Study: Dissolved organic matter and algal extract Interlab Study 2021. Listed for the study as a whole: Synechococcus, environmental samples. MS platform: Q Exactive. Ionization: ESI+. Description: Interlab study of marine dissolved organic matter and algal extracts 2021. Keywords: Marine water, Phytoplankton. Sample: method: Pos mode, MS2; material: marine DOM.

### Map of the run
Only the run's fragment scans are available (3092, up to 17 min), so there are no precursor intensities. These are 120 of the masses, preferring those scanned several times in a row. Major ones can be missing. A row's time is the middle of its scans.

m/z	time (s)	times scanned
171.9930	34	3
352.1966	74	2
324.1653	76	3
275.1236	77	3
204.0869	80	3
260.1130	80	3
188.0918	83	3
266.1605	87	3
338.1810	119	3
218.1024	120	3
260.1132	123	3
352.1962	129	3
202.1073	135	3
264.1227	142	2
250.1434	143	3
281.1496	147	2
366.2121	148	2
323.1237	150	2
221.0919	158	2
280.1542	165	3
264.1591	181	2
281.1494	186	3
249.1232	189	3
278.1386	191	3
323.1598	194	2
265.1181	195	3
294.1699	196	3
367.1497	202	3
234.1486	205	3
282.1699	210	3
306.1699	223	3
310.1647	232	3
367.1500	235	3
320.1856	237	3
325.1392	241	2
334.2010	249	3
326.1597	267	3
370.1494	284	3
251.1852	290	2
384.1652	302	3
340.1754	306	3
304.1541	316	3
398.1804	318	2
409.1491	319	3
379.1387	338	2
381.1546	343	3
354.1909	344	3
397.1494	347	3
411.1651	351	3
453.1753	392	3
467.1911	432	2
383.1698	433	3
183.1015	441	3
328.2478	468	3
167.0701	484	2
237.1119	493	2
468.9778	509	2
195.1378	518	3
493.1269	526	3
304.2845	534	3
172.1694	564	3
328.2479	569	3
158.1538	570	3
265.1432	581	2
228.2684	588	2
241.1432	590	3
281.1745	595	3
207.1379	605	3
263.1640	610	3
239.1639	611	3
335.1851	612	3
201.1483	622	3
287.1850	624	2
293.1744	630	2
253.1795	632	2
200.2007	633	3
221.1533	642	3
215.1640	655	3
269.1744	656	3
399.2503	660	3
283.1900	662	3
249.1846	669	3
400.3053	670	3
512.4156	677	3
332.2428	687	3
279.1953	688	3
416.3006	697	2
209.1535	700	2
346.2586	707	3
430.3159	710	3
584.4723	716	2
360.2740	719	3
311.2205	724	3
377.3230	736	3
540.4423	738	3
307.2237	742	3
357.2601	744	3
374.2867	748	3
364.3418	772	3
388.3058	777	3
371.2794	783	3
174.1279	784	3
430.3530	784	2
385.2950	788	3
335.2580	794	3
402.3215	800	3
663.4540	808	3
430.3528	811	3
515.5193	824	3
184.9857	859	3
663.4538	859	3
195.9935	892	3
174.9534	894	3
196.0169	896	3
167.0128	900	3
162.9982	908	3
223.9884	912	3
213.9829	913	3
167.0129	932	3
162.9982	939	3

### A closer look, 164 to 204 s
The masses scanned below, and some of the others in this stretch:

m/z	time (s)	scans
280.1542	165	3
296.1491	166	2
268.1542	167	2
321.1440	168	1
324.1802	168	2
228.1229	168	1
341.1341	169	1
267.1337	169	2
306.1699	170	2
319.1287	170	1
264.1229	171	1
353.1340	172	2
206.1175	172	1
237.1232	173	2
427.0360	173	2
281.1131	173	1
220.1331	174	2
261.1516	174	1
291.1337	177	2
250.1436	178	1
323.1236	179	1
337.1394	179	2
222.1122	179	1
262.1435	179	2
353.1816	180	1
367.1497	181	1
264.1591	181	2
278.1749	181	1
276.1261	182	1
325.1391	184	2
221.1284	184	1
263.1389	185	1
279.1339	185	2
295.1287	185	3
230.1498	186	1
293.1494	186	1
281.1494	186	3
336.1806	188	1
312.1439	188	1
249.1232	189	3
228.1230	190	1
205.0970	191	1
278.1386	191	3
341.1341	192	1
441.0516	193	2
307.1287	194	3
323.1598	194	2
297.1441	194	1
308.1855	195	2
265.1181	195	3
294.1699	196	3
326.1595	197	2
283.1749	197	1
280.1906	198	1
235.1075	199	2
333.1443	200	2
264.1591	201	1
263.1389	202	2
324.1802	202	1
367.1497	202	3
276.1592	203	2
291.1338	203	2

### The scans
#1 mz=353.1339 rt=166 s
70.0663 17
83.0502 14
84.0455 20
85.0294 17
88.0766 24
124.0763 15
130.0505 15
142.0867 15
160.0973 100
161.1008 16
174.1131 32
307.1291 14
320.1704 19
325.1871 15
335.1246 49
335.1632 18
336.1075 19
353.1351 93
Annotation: Composition C16H21N2O7+; not identified further. Estimated probability 0.98.
Peak formulas, by exact mass:
  70.0663 C4H8N+
  83.0502 C5H7O+
  84.0455 C4H6NO+
  85.0294 C4H5O2+
  88.0766 C4H10NO+
  124.0763 C7H10NO+
  130.0505 C5H8NO3+
  142.0867 C7H12NO2+
  160.0973 C7H14NO3+
  174.1131 C8H16NO3+
  307.1291 C15H19N2O5+ (CH2O2 lost)
  335.1246 C16H19N2O6+ (H2O lost)
  353.1351 C16H21N2O7+ precursor

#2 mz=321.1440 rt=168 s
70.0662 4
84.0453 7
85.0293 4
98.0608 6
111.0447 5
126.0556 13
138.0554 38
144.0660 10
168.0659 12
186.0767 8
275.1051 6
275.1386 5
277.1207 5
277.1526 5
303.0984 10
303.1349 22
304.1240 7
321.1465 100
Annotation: Composition C16H21N2O5+; not identified further. Estimated probability 0.99.
Peak formulas, by exact mass:
  70.0662 C4H8N+
  84.0453 C4H6NO+
  85.0293 C4H5O2+
  98.0608 C5H8NO+
  111.0447 C6H7O2+
  126.0556 C6H8NO2+
  138.0554 C7H8NO2+
  144.0660 C6H10NO3+
  168.0659 C8H10NO3+
  186.0767 C8H12NO4+
  275.1051 C14H15N2O4+ (C2H6O lost)
  277.1207 C14H17N2O4+ (C2H4O lost)
  303.1349 C16H19N2O4+ (H2O lost)
  321.1465 C16H21N2O5+ precursor

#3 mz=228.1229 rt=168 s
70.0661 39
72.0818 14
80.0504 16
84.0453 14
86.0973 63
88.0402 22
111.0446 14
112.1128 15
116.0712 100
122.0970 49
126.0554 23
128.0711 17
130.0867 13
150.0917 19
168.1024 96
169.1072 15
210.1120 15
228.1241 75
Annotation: Composition C11H18NO4+; not identified further. Estimated probability 1.00.
Peak formulas, by exact mass:
  70.0661 C4H8N+
  72.0818 C4H10N+
  80.0504 C5H6N+
  84.0453 C4H6NO+
  86.0973 C5H12N+
  88.0402 C3H6NO2+
  111.0446 C6H7O2+
  112.1128 C7H14N+
  116.0712 C5H10NO2+
  122.0970 C8H12N+
  126.0554 C6H8NO2+
  128.0711 C6H10NO2+
  130.0867 C6H12NO2+ (C5H6O2 lost)
  150.0917 C9H12NO+ (C2H6O3 lost)
  168.1024 C9H14NO2+ (C2H4O2 lost)
  228.1241 C11H18NO4+ precursor

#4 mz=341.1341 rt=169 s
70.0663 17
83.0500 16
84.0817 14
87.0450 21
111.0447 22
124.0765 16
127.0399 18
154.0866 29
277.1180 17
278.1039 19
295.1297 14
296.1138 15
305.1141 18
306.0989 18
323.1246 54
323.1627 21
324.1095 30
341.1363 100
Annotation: Composition C15H21N2O7+; not identified further. Estimated probability 0.99.
Peak formulas, by exact mass:
  70.0663 C4H8N+
  83.0500 C5H7O+
  84.0817 C5H10N+
  87.0450 C4H7O2+
  111.0447 C6H7O2+
  124.0765 C7H10NO+
  127.0399 C6H7O3+
  154.0866 C8H12NO2+
  278.1039 C14H16NO5+ (CH5NO2 lost)
  295.1297 C14H19N2O5+ (CH2O2 lost)
  296.1138 C14H18NO6+ (CH3NO lost)
  305.1141 C15H17N2O5+ (2 H2O lost)
  306.0989 C15H16NO6+ (H2O + NH3 lost)
  323.1246 C15H19N2O6+ (H2O lost)
  324.1095 C15H18NO7+ (NH3 lost)
  341.1363 C15H21N2O7+ precursor

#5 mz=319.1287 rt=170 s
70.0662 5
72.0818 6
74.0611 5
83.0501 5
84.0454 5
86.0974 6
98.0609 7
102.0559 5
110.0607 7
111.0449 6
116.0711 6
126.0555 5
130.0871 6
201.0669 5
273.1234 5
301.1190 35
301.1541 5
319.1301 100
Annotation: Best ion formula, uncertain: C16H19N2O5+. Estimated probability 0.85.
Peak formulas, by exact mass:
  70.0662 C4H8N+
  72.0818 C4H10N+
  74.0611 C3H8NO+
  83.0501 C5H7O+
  84.0454 C4H6NO+
  86.0974 C5H12N+
  98.0609 C5H8NO+
  102.0559 C4H8NO2+
  110.0607 C6H8NO+
  111.0449 C6H7O2+
  116.0711 C5H10NO2+
  126.0555 C6H8NO2+
  130.0871 C6H12NO2+
  201.0669 C11H9N2O2+
  301.1190 C16H17N2O4+ (H2O lost)
  319.1301 C16H19N2O5+ precursor

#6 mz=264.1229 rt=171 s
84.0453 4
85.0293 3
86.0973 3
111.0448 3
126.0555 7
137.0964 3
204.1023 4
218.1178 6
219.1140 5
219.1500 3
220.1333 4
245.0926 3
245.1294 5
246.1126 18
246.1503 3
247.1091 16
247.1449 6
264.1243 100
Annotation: Composition C14H18NO4+; not identified further. Estimated probability 0.99.
Peak formulas, by exact mass:
  84.0453 C4H6NO+
  85.0293 C4H5O2+
  86.0973 C5H12N+
  111.0448 C6H7O2+
  126.0555 C6H8NO2+
  137.0964 C9H13O+
  204.1023 C12H14NO2+ (C2H4O2 lost)
  218.1178 C13H16NO2+ (CH2O2 lost)
  220.1333 C13H18NO2+ (CO2 lost)
  246.1126 C14H16NO3+ (H2O lost)
  264.1243 C14H18NO4+ precursor

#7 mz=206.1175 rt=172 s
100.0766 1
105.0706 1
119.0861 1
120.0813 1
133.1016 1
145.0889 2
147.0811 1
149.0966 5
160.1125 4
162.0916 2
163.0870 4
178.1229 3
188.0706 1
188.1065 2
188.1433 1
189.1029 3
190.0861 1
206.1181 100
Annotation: Composition C12H16NO2+; not identified further. Estimated probability 0.99.
Peak formulas, by exact mass:
  100.0766 C5H10NO+
  105.0706 C8H9+
  119.0861 C9H11+ (C3H5NO2 lost)
  120.0813 C8H10N+ (C4H6O2 lost)
  147.0811 C10H11O+ (C2H5NO lost)
  149.0966 C10H13O+ (C2H3NO lost)
  160.1125 C11H14N+ (CH2O2 lost)
  162.0916 C10H12NO+ (C2H4O lost)
  178.1229 C11H16NO+ (CO lost)
  206.1181 C12H16NO2+ precursor

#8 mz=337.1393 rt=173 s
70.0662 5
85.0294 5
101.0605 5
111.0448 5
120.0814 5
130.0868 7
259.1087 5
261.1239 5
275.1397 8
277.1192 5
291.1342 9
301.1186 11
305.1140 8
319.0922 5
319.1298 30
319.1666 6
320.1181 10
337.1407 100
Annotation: Composition C16H21N2O6+; not identified further. Estimated probability 0.99.
Peak formulas, by exact mass:
  70.0662 C4H8N+
  85.0294 C4H5O2+
  101.0605 C5H9O2+
  111.0448 C6H7O2+
  120.0814 C8H10N+
  130.0868 C6H12NO2+
  259.1087 C14H15N2O3+ (C2H6O3 lost)
  261.1239 C14H17N2O3+ (C2H4O3 lost)
  275.1397 C15H19N2O3+ (CH2O3 lost)
  277.1192 C14H17N2O4+ (C2H4O2 lost)
  291.1342 C15H19N2O4+ (CH2O2 lost)
  301.1186 C16H17N2O4+ (2 H2O lost)
  305.1140 C15H17N2O5+ (CH4O lost)
  319.1298 C16H19N2O5+ (H2O lost)
  337.1407 C16H21N2O6+ precursor

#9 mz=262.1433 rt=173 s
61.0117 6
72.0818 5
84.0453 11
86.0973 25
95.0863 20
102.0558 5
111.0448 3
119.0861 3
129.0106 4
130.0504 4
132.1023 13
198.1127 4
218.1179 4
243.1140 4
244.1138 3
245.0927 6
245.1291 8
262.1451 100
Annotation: Composition C15H20NO3+; not identified further. Estimated probability 1.00.
Peak formulas, by exact mass:
  72.0818 C4H10N+
  84.0453 C4H6NO+
  86.0973 C5H12N+
  95.0863 C7H11+
  102.0558 C4H8NO2+
  111.0448 C6H7O2+
  119.0861 C9H11+
  130.0504 C5H8NO3+
  132.1023 C6H14NO2+
  198.1127 C10H16NO3+ (C5H4 lost)
  218.1179 C13H16NO2+ (C2H4O lost)
  262.1451 C15H20NO3+ precursor

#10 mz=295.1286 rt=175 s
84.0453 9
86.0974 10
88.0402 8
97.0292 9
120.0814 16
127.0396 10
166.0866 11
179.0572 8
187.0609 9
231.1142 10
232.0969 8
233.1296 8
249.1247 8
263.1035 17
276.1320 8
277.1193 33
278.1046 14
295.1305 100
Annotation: Composition C14H19N2O5+; not identified further. Estimated probability 1.00.
Peak formulas, by exact mass:
  84.0453 C4H6NO+
  86.0974 C5H12N+
  88.0402 C3H6NO2+
  97.0292 C5H5O2+
  120.0814 C8H10N+
  127.0396 C6H7O3+
  166.0866 C9H12NO2+
  187.0609 C8H11O5+
  231.1142 C13H15N2O2+ (CH2O2 + H2O lost)
  232.0969 C13H14NO3+ (CH5NO2 lost)
  233.1296 C13H17N2O2+ (CH2O3 lost)
  249.1247 C13H17N2O3+ (CH2O2 lost)
  263.1035 C13H15N2O4+ (CH4O lost)
  277.1193 C14H17N2O4+ (H2O lost)
  278.1046 C14H16NO5+ (NH3 lost)
  295.1305 C14H19N2O5+ precursor

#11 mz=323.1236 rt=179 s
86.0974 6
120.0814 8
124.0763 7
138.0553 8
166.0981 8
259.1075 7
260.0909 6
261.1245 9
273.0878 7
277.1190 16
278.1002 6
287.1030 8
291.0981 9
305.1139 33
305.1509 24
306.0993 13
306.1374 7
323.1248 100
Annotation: Composition C15H19N2O6+; not identified further. Estimated probability 0.99.
Peak formulas, by exact mass:
  86.0974 C5H12N+
  120.0814 C8H10N+
  124.0763 C7H10NO+
  138.0553 C7H8NO2+
  261.1245 C14H17N2O3+ (CH2O3 lost)
  273.0878 C14H13N2O4+
  277.1190 C14H17N2O4+ (CH2O2 lost)
  287.1030 C15H15N2O4+ (2 H2O lost)
  291.0981 C14H15N2O5+ (CH4O lost)
  305.1139 C15H17N2O5+ (H2O lost)
  306.0993 C15H16NO6+ (NH3 lost)
  323.1248 C15H19N2O6+ precursor

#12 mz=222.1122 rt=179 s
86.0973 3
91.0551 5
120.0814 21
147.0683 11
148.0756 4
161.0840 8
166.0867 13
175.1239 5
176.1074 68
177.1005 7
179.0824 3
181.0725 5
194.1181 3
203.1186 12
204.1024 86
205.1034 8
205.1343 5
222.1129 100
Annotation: Composition C12H16NO3+; not identified further. Estimated probability 1.00.
Peak formulas, by exact mass:
  91.0551 C7H7+
  120.0814 C8H10N+
  147.0683 C9H9NO+•
  148.0756 C9H10NO+ (C3H6O2 lost)
  166.0867 C9H12NO2+ (C3H4O lost)
  176.1074 C11H14NO+ (CH2O2 lost)
  204.1024 C12H14NO2+ (H2O lost)
  222.1129 C12H16NO3+ precursor

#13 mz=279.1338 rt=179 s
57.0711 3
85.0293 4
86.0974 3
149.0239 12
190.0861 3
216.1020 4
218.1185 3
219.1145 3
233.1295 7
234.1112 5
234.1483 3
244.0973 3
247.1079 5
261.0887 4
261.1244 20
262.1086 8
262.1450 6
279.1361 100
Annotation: Composition C14H19N2O4+; not identified further. Estimated probability 0.97.
Peak formulas, by exact mass:
  57.0711 C4H9+
  85.0293 C4H5O2+
  86.0974 C5H12N+
  149.0239 C8H5O3+
  216.1020 C13H14NO2+ (CH5NO2 lost)
  218.1185 C13H16NO2+ (CH3NO2 lost)
  219.1145 C12H15N2O2+ (C2H4O2 lost)
  233.1295 C13H17N2O2+ (CH2O2 lost)
  244.0973 C14H14NO3+ (H2O + NH3 lost)
  247.1079 C13H15N2O3+ (CH4O lost)
  261.1244 C14H17N2O3+ (H2O lost)
  262.1086 C14H16NO4+ (NH3 lost)
  279.1361 C14H19N2O4+ precursor

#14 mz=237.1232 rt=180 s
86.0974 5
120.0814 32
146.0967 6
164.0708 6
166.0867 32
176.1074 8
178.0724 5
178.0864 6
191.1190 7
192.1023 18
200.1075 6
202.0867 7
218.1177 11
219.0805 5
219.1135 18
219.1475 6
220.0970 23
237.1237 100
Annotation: Composition C12H17N2O3+; not identified further. Estimated probability 0.99.
Peak formulas, by exact mass:
  86.0974 C5H12N+
  120.0814 C8H10N+
  146.0967 C10H12N+ (C2H5NO3 lost)
  164.0708 C9H10NO2+ (C3H7NO lost)
  166.0867 C9H12NO2+ (C3H5NO lost)
  176.1074 C11H14NO+ (CH3NO2 lost)
  178.0864 C10H12NO2+ (C2H5NO lost)
  191.1190 C11H15N2O+ (CH2O2 lost)
  192.1023 C11H14NO2+ (CH3NO lost)
  202.0867 C12H12NO2+ (H2O + NH3 lost)
  219.1135 C12H15N2O2+ (H2O lost)
  220.0970 C12H14NO3+ (NH3 lost)
  237.1237 C12H17N2O3+ precursor

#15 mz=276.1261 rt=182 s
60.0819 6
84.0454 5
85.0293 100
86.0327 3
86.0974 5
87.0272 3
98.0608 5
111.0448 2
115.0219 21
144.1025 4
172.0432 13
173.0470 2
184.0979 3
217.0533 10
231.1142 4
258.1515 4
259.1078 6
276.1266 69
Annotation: Composition C12H22NO4S+; not identified further. Estimated probability 0.91.
Peak formulas, by exact mass:
  60.0819 C3H10N+
  84.0454 C4H6NO+
  85.0293 C4H5O2+
  86.0974 C5H12N+
  98.0608 C5H8NO+
  115.0219 C5H7OS+
  172.0432 C7H10NO2S+
  217.0533 C9H13O4S+ (C3H9N lost)
  276.1266 C12H22NO4S+ precursor

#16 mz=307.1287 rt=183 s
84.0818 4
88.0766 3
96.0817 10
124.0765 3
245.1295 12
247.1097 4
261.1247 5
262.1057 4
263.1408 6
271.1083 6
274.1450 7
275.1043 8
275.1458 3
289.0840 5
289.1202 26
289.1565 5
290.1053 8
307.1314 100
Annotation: Composition C15H19N2O5+; not identified further. Estimated probability 0.97.
Peak formulas, by exact mass:
  84.0818 C5H10N+
  88.0766 C4H10NO+
  96.0817 C6H10N+
  124.0765 C7H10NO+
  245.1295 C14H17N2O2+ (CH2O3 lost)
  247.1097 C13H15N2O3+ (C2H4O2 lost)
  261.1247 C14H17N2O3+ (CH2O2 lost)
  263.1408 C14H19N2O3+ (CO2 lost)
  271.1083 C15H15N2O3+ (2 H2O lost)
  275.1043 C14H15N2O4+ (CH4O lost)
  289.1202 C15H17N2O4+ (H2O lost)
  307.1314 C15H19N2O5+ precursor

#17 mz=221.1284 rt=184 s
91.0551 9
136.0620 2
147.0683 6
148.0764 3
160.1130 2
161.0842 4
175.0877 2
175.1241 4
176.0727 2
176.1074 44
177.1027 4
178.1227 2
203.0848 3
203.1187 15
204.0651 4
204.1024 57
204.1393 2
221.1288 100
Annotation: Composition C12H17N2O2+; not identified further. Estimated probability 1.00.
Peak formulas, by exact mass:
  91.0551 C7H7+
  147.0683 C9H9NO+•
  148.0764 C9H10NO+ (C3H7NO lost)
  175.1241 C11H15N2+ (CH2O2 lost)
  176.1074 C11H14NO+ (CH3NO lost)
  177.1027 C10H13N2O+ (C2H4O lost)
  178.1227 C11H16NO+ (HNCO lost)
  203.1187 C12H15N2O+ (H2O lost)
  204.1024 C12H14NO2+ (NH3 lost)
  221.1288 C12H17N2O2+ precursor

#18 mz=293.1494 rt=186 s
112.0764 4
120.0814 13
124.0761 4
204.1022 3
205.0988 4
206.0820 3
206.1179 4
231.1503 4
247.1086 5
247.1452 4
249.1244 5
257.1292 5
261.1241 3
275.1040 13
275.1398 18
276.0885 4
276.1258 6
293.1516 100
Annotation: Composition C15H21N2O4+; not identified further. Estimated probability 0.95.
Peak formulas, by exact mass:
  112.0764 C6H10NO+
  120.0814 C8H10N+
  124.0761 C7H10NO+
  204.1022 C12H14NO2+ (C3H7NO2 lost)
  205.0988 C11H13N2O2+ (C4H8O2 lost)
  206.0820 C11H12NO3+ (C4H9NO lost)
  206.1179 C12H16NO2+ (C3H5NO2 lost)
  231.1503 C14H19N2O+ (CH2O3 lost)
  247.1086 C13H15N2O3+ (C2H6O lost)
  247.1452 C14H19N2O2+ (CH2O2 lost)
  249.1244 C13H17N2O3+ (C2H4O lost)
  257.1292 C15H17N2O2+ (2 H2O lost)
  261.1241 C14H17N2O3+ (CH4O lost)
  275.1398 C15H19N2O3+ (H2O lost)
  293.1516 C15H21N2O4+ precursor

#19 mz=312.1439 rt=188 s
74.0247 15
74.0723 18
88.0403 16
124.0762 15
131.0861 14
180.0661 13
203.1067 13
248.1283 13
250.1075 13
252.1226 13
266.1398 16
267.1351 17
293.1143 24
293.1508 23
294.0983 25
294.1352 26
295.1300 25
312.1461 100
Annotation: Ion C15H22NO6+, likely [M+H]+ of C15H21NO6; structure open. Estimated probability 0.94.
Peak formulas, by exact mass:
  74.0247 C2H4NO2+
  88.0403 C3H6NO2+
  124.0762 C7H10NO+
  131.0861 C10H11+
  180.0661 C9H10NO3+
  203.1067 C13H15O2+
  248.1283 C14H18NO3+ (CH2O2 + H2O lost)
  250.1075 C13H16NO4+ (C2H6O2 lost)
  266.1398 C14H20NO4+ (CH2O2 lost)
  294.1352 C15H20NO5+ (H2O lost)
  312.1461 C15H22NO6+ precursor

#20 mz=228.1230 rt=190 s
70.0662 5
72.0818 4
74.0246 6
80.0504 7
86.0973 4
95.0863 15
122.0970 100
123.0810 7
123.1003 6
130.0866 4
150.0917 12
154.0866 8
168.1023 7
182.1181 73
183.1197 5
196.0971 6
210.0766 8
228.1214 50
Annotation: Ion C11H18NO4+, likely [M+H]+ of C11H17NO4; structure open. Estimated probability 0.89.
Possible structures for C11H17NO4 [M+H]+ (probability):
  C=C(C)C1CNC(C(=O)O)C1CC(=O)OC (in silico): 15%
  something else: 85%
Peak formulas, by exact mass:
  70.0662 C4H8N+
  72.0818 C4H10N+
  74.0246 C2H4NO2+
  80.0504 C5H6N+
  86.0973 C5H12N+
  95.0863 C7H11+
  122.0970 C8H12N+
  150.0917 C9H12NO+ (C2H6O3 lost)
  154.0866 C8H12NO2+ (C3H6O2 lost)
  168.1023 C9H14NO2+ (C2H4O2 lost)
  182.1181 C10H16NO2+ (CH2O2 lost)
  196.0971 C10H14NO3+ (CH4O lost)
  228.1214 C11H18NO4+ precursor

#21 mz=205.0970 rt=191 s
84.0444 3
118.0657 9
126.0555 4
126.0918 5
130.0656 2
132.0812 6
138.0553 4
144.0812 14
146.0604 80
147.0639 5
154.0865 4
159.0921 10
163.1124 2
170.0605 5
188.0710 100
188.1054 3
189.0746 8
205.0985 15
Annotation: C11H12N2O2, seen as [M+H]+. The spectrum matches Tryptophan, NC(Cc1c[nH]c2ccccc12)C(=O)O (MSI level 2). The isomer O=C(O)CNCc1c[nH]c2ccccc12 fits about as well.
Peak formulas, by exact mass:
  118.0657 C8H8N+ (C3H5NO2 lost)
  130.0656 C9H8N+ (C2H5NO2 lost)
  132.0812 C9H10N+ (C2H3NO2 lost)
  144.0812 C10H10N+ (CH3NO2 lost)
  146.0604 C9H8NO+ (C2H5NO lost)
  159.0921 C10H11N2+ (CH2O2 lost)
  170.0605 C11H8NO+ (H2O + NH3 lost)
  188.0710 C11H10NO2+ (NH3 lost)
  205.0985 C11H13N2O2+ precursor

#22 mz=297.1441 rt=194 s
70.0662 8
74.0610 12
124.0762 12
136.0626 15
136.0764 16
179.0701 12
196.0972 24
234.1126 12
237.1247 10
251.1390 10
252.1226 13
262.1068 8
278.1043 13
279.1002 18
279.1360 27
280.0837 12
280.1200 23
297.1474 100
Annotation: Composition C14H21N2O5+; not identified further. Estimated probability 0.99.
Peak formulas, by exact mass:
  70.0662 C4H8N+
  74.0610 C3H8NO+
  124.0762 C7H10NO+
  136.0764 C8H10NO+
  196.0972 C10H14NO3+
  234.1126 C13H16NO3+ (CH5NO2 lost)
  237.1247 C12H17N2O3+ (C2H4O2 lost)
  279.1360 C14H19N2O4+ (H2O lost)
  280.1200 C14H18NO5+ (NH3 lost)
  297.1474 C14H21N2O5+ precursor

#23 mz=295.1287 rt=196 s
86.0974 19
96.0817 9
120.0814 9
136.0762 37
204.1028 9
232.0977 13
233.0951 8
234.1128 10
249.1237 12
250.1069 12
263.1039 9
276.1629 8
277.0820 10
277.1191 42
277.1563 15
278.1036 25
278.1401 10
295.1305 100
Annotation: Ion C14H19N2O5+, likely [M+H]+ of C14H18N2O5; structure open. Estimated probability 0.76.
Peak formulas, by exact mass:
  86.0974 C5H12N+
  96.0817 C6H10N+
  120.0814 C8H10N+
  136.0762 C8H10NO+
  204.1028 C12H14NO2+ (C2H5NO3 lost)
  232.0977 C13H14NO3+ (CH5NO2 lost)
  234.1128 C13H16NO3+ (CH3NO2 lost)
  249.1237 C13H17N2O3+ (CH2O2 lost)
  263.1039 C13H15N2O4+ (CH4O lost)
  277.1191 C14H17N2O4+ (H2O lost)
  278.1036 C14H16NO5+ (NH3 lost)
  295.1305 C14H19N2O5+ precursor

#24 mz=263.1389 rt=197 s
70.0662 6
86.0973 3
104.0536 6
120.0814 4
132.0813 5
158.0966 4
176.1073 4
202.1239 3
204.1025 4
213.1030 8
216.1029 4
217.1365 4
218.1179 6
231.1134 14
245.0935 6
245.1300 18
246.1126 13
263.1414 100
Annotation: Composition C14H19N2O3+; not identified further. Estimated probability 0.98.
Peak formulas, by exact mass:
  70.0662 C4H8N+
  86.0973 C5H12N+
  120.0814 C8H10N+
  132.0813 C9H10N+
  158.0966 C11H12N+
  176.1073 C11H14NO+ (C3H5NO2 lost)
  202.1239 C13H16NO+ (CH3NO2 lost)
  204.1025 C12H14NO2+ (C2H5NO lost)
  213.1030 C13H13N2O+
  216.1029 C13H14NO2+ (CH5NO lost)
  218.1179 C13H16NO2+ (CH3NO lost)
  231.1134 C13H15N2O2+ (CH4O lost)
  245.1300 C14H17N2O2+ (H2O lost)
  246.1126 C14H16NO3+ (NH3 lost)
  263.1414 C14H19N2O3+ precursor

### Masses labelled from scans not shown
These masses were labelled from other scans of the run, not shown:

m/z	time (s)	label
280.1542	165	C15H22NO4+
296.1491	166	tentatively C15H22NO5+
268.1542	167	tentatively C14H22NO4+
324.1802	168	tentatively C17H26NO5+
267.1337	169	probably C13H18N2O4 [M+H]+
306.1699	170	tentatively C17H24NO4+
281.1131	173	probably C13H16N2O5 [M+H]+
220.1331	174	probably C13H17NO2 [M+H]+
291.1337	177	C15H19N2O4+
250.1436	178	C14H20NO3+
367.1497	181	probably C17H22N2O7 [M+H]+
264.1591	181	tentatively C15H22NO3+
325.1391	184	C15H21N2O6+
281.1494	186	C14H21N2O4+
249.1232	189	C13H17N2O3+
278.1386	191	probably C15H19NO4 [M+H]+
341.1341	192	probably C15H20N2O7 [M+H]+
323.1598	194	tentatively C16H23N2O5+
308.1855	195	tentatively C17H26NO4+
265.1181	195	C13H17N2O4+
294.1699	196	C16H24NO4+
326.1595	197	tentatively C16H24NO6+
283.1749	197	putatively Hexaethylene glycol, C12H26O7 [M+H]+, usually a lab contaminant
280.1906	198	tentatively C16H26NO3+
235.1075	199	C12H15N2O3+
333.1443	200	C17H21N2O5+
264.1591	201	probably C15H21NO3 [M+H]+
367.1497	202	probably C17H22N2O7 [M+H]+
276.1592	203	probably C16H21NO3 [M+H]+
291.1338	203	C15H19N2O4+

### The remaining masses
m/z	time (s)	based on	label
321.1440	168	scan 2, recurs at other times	C16H21N2O5+ (perhaps background, or a peak's tail)
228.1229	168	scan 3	C11H18NO4+
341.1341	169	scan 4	C15H21N2O7+
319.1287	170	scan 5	tentatively C16H19N2O5+
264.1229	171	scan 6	C14H18NO4+
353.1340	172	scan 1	C16H21N2O7+
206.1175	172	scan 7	C12H16NO2+
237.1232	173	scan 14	C12H17N2O3+
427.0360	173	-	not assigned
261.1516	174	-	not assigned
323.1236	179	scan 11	C15H19N2O6+
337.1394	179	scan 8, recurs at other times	C16H21N2O6+ (perhaps background, or a peak's tail)
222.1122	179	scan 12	C12H16NO3+
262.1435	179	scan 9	C15H20NO3+
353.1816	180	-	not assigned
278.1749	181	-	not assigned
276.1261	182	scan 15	C12H22NO4S+
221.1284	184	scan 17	C12H17N2O2+
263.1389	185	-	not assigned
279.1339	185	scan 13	C14H19N2O4+
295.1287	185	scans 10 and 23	probably C14H18N2O5 [M+H]+
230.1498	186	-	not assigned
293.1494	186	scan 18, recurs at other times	C15H21N2O4+ (perhaps background, or a peak's tail)
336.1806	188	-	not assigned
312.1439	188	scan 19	probably C15H21NO6 [M+H]+
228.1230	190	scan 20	probably C11H17NO4 [M+H]+
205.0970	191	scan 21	putatively Tryptophan or an isomer, C11H12N2O2 [M+H]+
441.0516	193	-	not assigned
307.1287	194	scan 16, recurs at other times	C15H19N2O5+ (perhaps background, or a peak's tail)
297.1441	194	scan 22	C14H21N2O5+
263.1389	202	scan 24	C14H19N2O3+
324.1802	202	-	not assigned